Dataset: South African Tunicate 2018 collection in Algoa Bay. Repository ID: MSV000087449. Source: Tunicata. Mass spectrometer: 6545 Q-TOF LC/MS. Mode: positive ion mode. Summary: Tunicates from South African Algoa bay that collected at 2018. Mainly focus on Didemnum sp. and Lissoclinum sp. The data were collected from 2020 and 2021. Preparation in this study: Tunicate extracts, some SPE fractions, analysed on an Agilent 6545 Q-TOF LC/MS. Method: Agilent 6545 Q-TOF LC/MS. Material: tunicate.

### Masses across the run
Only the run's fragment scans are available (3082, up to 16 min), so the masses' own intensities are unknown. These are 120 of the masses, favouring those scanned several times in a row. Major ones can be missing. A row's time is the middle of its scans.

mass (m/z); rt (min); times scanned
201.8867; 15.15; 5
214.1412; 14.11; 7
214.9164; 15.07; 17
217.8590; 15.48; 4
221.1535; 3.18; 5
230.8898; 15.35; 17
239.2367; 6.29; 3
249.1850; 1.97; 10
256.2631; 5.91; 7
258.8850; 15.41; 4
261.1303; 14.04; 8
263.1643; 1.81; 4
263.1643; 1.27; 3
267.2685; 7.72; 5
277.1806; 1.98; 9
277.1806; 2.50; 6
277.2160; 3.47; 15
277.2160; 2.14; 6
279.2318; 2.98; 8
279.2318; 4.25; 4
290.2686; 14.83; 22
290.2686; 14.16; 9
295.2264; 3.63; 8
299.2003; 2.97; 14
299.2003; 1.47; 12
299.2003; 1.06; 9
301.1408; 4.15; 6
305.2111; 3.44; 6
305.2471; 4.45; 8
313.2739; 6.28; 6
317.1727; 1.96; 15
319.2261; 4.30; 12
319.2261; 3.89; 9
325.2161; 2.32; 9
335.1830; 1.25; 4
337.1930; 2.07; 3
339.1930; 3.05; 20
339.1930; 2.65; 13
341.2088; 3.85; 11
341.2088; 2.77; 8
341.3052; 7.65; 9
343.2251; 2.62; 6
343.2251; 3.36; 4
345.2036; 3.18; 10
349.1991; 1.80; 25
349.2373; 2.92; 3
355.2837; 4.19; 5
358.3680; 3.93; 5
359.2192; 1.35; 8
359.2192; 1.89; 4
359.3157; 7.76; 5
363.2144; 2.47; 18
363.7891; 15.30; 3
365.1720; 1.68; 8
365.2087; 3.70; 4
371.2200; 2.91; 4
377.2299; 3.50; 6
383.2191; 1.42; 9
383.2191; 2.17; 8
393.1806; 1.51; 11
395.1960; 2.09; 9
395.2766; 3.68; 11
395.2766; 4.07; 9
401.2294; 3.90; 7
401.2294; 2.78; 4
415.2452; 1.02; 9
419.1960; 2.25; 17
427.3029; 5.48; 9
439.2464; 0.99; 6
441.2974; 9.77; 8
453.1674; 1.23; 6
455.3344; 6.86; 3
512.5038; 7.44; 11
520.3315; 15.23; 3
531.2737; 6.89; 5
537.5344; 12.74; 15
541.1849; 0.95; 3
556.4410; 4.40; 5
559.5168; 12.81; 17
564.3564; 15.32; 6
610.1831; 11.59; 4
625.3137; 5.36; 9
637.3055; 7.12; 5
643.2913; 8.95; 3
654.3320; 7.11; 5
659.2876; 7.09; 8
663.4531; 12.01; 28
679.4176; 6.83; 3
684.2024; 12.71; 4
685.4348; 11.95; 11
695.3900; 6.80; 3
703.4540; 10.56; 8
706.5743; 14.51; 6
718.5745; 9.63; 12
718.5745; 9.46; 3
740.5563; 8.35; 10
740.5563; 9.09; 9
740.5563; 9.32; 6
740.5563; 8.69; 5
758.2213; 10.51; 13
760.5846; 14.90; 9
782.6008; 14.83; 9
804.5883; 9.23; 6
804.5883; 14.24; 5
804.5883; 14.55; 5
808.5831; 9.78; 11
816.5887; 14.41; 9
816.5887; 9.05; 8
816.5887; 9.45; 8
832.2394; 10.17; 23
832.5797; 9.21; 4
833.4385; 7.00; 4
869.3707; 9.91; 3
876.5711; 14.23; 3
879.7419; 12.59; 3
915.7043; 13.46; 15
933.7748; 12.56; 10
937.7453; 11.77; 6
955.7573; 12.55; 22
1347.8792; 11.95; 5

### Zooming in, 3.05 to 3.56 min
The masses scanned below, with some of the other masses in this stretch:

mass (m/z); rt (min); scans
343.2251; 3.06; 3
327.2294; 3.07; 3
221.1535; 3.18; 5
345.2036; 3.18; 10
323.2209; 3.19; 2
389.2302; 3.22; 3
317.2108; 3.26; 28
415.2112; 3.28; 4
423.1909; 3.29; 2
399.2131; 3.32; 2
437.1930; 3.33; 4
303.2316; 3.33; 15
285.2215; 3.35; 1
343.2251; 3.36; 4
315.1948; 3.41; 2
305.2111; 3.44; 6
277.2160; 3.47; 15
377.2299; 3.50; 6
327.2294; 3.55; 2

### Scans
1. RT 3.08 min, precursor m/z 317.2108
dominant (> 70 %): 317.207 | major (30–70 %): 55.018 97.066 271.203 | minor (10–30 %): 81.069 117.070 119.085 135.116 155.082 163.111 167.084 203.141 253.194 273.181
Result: Losses from the precursor: CH2O2 + H2O to 253.194. By mass alone: 135.116 C10H15+, 117.070 C9H9+, 97.066 C6H9O+, 55.018 C3H3O+.

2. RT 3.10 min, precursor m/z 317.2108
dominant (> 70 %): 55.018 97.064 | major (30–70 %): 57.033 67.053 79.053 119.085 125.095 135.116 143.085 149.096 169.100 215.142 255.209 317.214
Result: By mass alone: 143.085 C11H11+, 135.116 C10H15+, 119.085 C9H11+, 57.033 C3H5O+, 55.018 C3H3O+.

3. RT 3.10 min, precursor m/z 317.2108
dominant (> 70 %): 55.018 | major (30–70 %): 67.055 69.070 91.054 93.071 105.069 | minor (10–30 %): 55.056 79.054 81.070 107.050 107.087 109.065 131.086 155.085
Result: Ion formula C20H29O3+; adduct and structure open. A better scan would help confirm this.
Assigned peaks: 55.018: C3H3O+ | 67.055: C5H7+ | 69.070: C5H9+ | 79.054: C6H7+ | 81.070: C6H9+ | 91.054: C7H7+ | 93.071: C7H9+ | 109.065: C7H9O+ | 131.086: C10H11+ | 155.085: C12H11+
Ranked candidates: PGI2, CCCCCC(O)C=CC1C(O)CC2OC(=CCCCC(=O)O)CC21 as [M+H-2H2O]+: 0.05 | Prostaglandin H2, CCCCCC(O)C=CC1C2CC(OO2)C1CC=CCCCC(=O)O as [M+H-2H2O]+: 0.04 | 15-deoxy-PGJ2, CCCCCC=CC=C1C(=O)C=CC1CC=CCCCC(=O)O as [M+H]+: 0.03 | other: 0.88

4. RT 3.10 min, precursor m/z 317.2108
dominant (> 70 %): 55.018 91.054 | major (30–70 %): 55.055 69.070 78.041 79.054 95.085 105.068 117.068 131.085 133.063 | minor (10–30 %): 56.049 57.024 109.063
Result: Ion formula C20H29O3+; adduct and structure open.
Assigned peaks: 55.018: C3H3O+ | 55.055: C4H7+ | 69.070: C5H9+ | 79.054: C6H7+ | 91.054: C7H7+ | 95.085: C7H11+ | 131.085: C10H11+
Ranked candidates for C20H32O5 [M+H-2H2O]+: PGI2, CCCCCC(O)C=CC1C(O)CC2OC(=CCCCC(=O)O)CC21: 0.16 | other: 0.84

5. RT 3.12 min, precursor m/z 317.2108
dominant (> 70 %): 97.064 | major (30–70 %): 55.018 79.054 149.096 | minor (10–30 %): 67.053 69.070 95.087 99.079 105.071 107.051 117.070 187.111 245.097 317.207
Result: By mass alone: 117.070 C9H9+, 79.054 C6H7+, 69.070 C5H9+, 67.053 C5H7+, 55.018 C3H3O+.

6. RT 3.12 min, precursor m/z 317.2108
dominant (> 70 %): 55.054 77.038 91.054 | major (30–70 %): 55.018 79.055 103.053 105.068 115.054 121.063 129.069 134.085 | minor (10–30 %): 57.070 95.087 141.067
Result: Ion formula C20H29O3+; adduct and structure open.

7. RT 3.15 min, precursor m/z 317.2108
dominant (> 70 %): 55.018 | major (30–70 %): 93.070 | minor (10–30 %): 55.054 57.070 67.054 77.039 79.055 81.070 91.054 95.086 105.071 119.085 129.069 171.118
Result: Ion C20H29O3+, likely [M+H]+ of C20H28O3; structure open.
Assigned peaks: 55.018: C3H3O+ | 55.054: C4H7+ | 57.070: C4H9+ | 67.054: C5H7+ | 77.039: C6H5+ | 79.055: C6H7+ | 81.070: C6H9+ | 91.054: C7H7+ | 93.070: C7H9+ | 95.086: C7H11+ | 105.071: C8H9+ | 119.085: C9H11+ | 171.118: C13H15+

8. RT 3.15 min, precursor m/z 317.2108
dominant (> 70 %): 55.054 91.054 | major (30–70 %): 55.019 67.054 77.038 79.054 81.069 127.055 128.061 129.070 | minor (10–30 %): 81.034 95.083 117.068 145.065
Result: Ion formula C20H29O3+; adduct and structure open.
Assigned peaks: 55.019: C3H3O+ | 55.054: C4H7+ | 67.054: C5H7+ | 77.038: C6H5+ | 79.054: C6H7+ | 81.034: C5H5O+ | 81.069: C6H9+ | 91.054: C7H7+ | 127.055: C10H7+ | 128.061: C10H8+• | 129.070: C10H9+ | 145.065: C10H9O+
Ranked candidates: PGI2, CCCCCC(O)C=CC1C(O)CC2OC(=CCCCC(=O)O)CC21 as [M+H-2H2O]+: 0.06 | Prostaglandin H2, CCCCCC(O)C=CC1C2CC(OO2)C1CC=CCCCC(=O)O as [M+H-2H2O]+: 0.04 | 15-deoxy-PGJ2, CCCCCC=CC=C1C(=O)C=CC1CC=CCCCC(=O)O as [M+H]+: 0.03 | other: 0.87

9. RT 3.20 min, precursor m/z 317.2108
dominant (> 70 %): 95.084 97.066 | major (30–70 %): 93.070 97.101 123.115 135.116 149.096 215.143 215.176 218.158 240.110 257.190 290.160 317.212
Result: Ion formula C20H29O3+; adduct and structure open.

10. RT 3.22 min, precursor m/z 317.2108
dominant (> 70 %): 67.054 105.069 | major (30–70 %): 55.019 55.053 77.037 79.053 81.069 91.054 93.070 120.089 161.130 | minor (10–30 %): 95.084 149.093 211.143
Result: Ion formula C20H29O3+; adduct and structure open.

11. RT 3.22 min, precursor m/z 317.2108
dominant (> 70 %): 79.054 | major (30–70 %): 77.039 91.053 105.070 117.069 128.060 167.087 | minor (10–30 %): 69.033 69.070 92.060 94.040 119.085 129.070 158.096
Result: Ion formula C20H29O3+; adduct and structure open.
Assigned peaks: 69.033: C4H5O+ | 69.070: C5H9+ | 77.039: C6H5+ | 79.054: C6H7+ | 105.070: C8H9+ | 119.085: C9H11+ | 129.070: C10H9+
Ranked candidates: PGI2, CCCCCC(O)C=CC1C(O)CC2OC(=CCCCC(=O)O)CC21 as [M+H-2H2O]+: 0.06 | 15-deoxy-PGJ2, CCCCCC=CC=C1C(=O)C=CC1CC=CCCCC(=O)O as [M+H]+: 0.03 | Prostaglandin H2, CCCCCC(O)C=CC1C2CC(OO2)C1CC=CCCCC(=O)O as [M+H-2H2O]+: 0.03 | other: 0.88

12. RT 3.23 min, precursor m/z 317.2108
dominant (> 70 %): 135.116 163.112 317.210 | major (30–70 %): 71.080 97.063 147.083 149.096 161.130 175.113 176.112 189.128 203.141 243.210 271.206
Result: Ion formula C20H29O3+; adduct and structure open.

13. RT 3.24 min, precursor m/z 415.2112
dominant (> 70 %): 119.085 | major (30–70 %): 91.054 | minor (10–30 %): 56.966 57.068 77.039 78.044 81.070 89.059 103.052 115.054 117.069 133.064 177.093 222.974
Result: [M+H]+ of C24H30O6; best candidate, uncertain: Eplerenone, COC(=O)C1CC2=CC(=O)CCC2(C)C23OC2CC2(C)C(CCC24CCC(=O)O4)C13.
Assigned peaks: 77.039: C6H5+ | 81.070: C6H9+ | 91.054: C7H7+ | 115.054: C9H7+ | 117.069: C9H9+ | 119.085: C9H11+ | 133.064: C9H9O+
Ranked candidates for C24H30O6 [M+H]+: Eplerenone, COC(=O)C1CC2=CC(=O)CCC2(C)C23OC2CC2(C)C(CCC24CCC(=O)O4)C13: 0.56 | CCc1ccc(C2OC3COC(c4ccc(CC)cc4)OC3C(C(O)CO)O2)cc1: 0.04 | other: 0.40

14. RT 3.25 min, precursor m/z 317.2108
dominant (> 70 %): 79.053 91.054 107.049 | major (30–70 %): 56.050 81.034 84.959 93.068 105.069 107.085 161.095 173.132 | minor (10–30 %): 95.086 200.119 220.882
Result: Ion formula C20H29O3+; adduct and structure open.
Assigned peaks: 79.053: C6H7+ | 81.034: C5H5O+ | 91.054: C7H7+ | 95.086: C7H11+ | 105.069: C8H9+ | 107.049: C7H7O+ | 107.085: C8H11+ | 173.132: C13H17+ | 200.119: C14H16O+•

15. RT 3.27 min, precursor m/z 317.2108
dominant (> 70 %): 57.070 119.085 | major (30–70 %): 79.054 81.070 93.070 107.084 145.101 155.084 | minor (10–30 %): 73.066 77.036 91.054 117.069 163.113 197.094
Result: Ion formula C20H29O3+; adduct and structure open.
Assigned peaks: 57.070: C4H9+ | 73.066: C4H9O+ | 79.054: C6H7+ | 81.070: C6H9+ | 91.054: C7H7+ | 93.070: C7H9+ | 117.069: C9H9+ | 119.085: C9H11+ | 145.101: C11H13+

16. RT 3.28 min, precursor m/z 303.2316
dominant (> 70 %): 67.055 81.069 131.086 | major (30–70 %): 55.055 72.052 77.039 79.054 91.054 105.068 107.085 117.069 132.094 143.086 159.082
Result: Ion formula C20H31O2+; adduct and structure open.
Assigned peaks: 55.055: C4H7+ | 67.055: C5H7+ | 77.039: C6H5+ | 79.054: C6H7+ | 81.069: C6H9+ | 91.054: C7H7+ | 107.085: C8H11+ | 117.069: C9H9+ | 131.086: C10H11+ | 132.094: C10H12+• | 143.086: C11H11+

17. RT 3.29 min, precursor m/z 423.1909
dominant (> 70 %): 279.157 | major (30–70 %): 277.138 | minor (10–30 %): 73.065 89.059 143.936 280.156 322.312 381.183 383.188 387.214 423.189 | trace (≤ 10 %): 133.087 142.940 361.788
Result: Losses from the precursor: HCl to 387.214. By mass alone: 133.087 C6H13O3+, 89.059 C4H9O2+, 73.065 C4H9O+. Possible markers: 89.059 (polyethylene glycol unit).

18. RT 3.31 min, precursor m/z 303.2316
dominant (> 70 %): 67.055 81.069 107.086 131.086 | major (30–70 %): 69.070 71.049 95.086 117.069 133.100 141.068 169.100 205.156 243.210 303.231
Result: Ion formula C20H31O2+; adduct and structure open.
Assigned peaks: 67.055: C5H7+ | 69.070: C5H9+ | 71.049: C4H7O+ | 95.086: C7H11+ | 107.086: C8H11+ | 117.069: C9H9+ | 131.086: C10H11+ | 243.210: C18H27+ (loss of C2H4O2) | 303.231: precursor

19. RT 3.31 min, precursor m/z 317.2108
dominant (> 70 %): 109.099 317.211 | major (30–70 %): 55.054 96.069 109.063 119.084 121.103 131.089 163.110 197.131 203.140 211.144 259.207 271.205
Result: Ion C20H29O3+, likely [M+H]+ of C20H28O3; structure open. Much of the strong signal is not assigned to this ion.

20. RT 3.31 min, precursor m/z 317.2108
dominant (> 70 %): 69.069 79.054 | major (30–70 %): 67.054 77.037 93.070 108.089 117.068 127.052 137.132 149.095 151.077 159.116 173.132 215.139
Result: Ion formula C20H29O3+; adduct and structure open.
Assigned peaks: 67.054: C5H7+ | 69.069: C5H9+ | 79.054: C6H7+ | 93.070: C7H9+ | 137.132: C10H17+ | 149.095: C10H13O+ | 159.116: C12H15+ | 173.132: C13H17+

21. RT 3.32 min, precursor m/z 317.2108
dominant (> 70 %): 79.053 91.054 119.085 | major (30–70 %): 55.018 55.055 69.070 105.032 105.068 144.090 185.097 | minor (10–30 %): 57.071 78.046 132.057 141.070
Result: Ion formula C20H29O3+; adduct and structure open.
Assigned peaks: 55.018: C3H3O+ | 55.055: C4H7+ | 69.070: C5H9+ | 78.046: C6H6+• | 91.054: C7H7+ | 105.032: C7H5O+ | 119.085: C9H11+ | 132.057: C9H8O+• | 141.070: C11H9+ | 185.097: C13H13O+

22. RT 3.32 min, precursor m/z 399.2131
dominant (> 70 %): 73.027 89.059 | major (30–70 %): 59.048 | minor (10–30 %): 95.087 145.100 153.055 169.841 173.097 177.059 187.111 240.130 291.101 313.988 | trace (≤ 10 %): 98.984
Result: By mass alone: 153.055 C8H9O3+, 89.059 C4H9O2+, 73.027 C3H5O2+. Possible markers: 89.059 (polyethylene glycol unit).

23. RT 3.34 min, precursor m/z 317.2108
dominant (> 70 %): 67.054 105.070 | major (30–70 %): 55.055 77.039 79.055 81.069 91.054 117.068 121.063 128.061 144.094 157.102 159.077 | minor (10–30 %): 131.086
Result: Ion formula C20H29O3+; adduct and structure open.
Assigned peaks: 55.055: C4H7+ | 67.054: C5H7+ | 77.039: C6H5+ | 79.055: C6H7+ | 81.069: C6H9+ | 91.054: C7H7+ | 105.070: C8H9+ | 131.086: C10H11+ | 144.094: C11H12+• | 157.102: C12H13+

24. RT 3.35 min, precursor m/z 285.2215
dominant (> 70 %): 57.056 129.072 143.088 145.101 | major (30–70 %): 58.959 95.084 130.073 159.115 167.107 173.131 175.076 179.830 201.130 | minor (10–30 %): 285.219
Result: Ion formula C20H29O+; adduct and structure open. Another ion of the same compound would help confirm this. Much of the strong signal is not assigned to this ion.

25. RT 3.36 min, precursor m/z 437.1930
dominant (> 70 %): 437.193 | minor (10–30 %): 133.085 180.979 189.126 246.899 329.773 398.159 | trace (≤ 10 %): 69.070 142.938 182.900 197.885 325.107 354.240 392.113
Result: Ion formula probably C24H30NaO6+. A better scan would help confirm this.

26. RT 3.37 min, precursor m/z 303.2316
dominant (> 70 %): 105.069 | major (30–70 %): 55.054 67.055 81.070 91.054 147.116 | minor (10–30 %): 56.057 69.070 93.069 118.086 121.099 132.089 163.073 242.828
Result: Ion formula C20H31O2+; adduct and structure open.
Assigned peaks: 55.054: C4H7+ | 67.055: C5H7+ | 69.070: C5H9+ | 81.070: C6H9+ | 91.054: C7H7+ | 93.069: C7H9+ | 105.069: C8H9+ | 147.116: C11H15+

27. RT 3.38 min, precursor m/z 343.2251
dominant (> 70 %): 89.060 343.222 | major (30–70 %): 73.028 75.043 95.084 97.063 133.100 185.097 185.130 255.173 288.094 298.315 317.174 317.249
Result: By mass alone: 89.060 C4H9O2+, 73.028 C3H5O2+. Possible markers: 89.060 (polyethylene glycol unit).

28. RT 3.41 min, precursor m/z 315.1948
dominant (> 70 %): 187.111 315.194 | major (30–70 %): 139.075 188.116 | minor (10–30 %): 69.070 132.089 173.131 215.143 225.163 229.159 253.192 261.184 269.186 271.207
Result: Ion formula C20H27O3+; adduct and structure open.

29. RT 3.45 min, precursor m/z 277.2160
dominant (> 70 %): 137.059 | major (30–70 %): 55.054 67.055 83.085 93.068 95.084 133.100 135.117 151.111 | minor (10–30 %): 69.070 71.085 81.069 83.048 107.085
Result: Ion formula C18H29O2+; adduct and structure open.
Assigned peaks: 55.054: C4H7+ | 67.055: C5H7+ | 69.070: C5H9+ | 71.085: C5H11+ | 83.085: C6H11+ | 95.084: C7H11+ | 107.085: C8H11+ | 135.117: C10H15+ | 137.059: C8H9O2+ | 151.111: C10H15O+

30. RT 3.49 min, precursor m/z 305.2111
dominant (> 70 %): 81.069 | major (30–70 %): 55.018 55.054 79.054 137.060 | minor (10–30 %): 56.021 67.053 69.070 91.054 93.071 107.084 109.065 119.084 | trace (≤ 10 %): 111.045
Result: Ion formula C19H29O3+; adduct and structure open.
Assigned peaks: 55.018: C3H3O+ | 55.054: C4H7+ | 69.070: C5H9+ | 79.054: C6H7+ | 81.069: C6H9+ | 91.054: C7H7+ | 109.065: C7H9O+ | 111.045: C6H7O2+ | 137.060: C8H9O2+

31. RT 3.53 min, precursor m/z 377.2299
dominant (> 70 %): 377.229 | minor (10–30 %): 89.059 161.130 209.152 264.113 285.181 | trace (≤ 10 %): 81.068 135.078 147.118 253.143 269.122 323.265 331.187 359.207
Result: Ion formula probably C20H34NaO5+.
Assigned peaks: 135.078: C7H12NaO+ | 209.152: C11H22NaO2+ | 253.143: C14H21O4+ | 331.187: C18H28NaO4+ (loss of C2H6O) | 377.229: precursor

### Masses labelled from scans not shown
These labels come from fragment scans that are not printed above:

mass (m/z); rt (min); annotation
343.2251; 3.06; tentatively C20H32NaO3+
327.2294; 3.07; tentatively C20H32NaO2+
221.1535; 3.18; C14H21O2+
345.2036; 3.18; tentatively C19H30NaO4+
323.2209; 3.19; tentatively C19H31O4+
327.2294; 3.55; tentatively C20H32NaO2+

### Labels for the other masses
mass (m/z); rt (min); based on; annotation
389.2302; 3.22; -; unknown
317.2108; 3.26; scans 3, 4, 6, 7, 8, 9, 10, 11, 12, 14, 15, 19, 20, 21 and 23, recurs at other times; probably C20H28O3 [M+H]+ (perhaps background, or a peak's tail)
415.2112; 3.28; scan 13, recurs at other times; tentatively Eplerenone, C24H30O6 [M+H]+ (perhaps background, or a peak's tail)
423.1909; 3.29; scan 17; unknown
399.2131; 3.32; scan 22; unknown
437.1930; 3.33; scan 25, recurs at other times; tentatively C24H30NaO6+ (perhaps background, or a peak's tail)
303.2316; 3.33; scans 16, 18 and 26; C20H31O2+
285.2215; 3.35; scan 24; probably C20H29O+ (the spectrum may be mixed)
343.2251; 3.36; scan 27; unknown
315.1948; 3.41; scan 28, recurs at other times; probably C20H27O3+ (perhaps background, or a peak's tail)
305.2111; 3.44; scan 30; C19H29O3+
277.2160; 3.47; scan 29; C18H29O2+
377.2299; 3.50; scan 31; tentatively C20H34NaO5+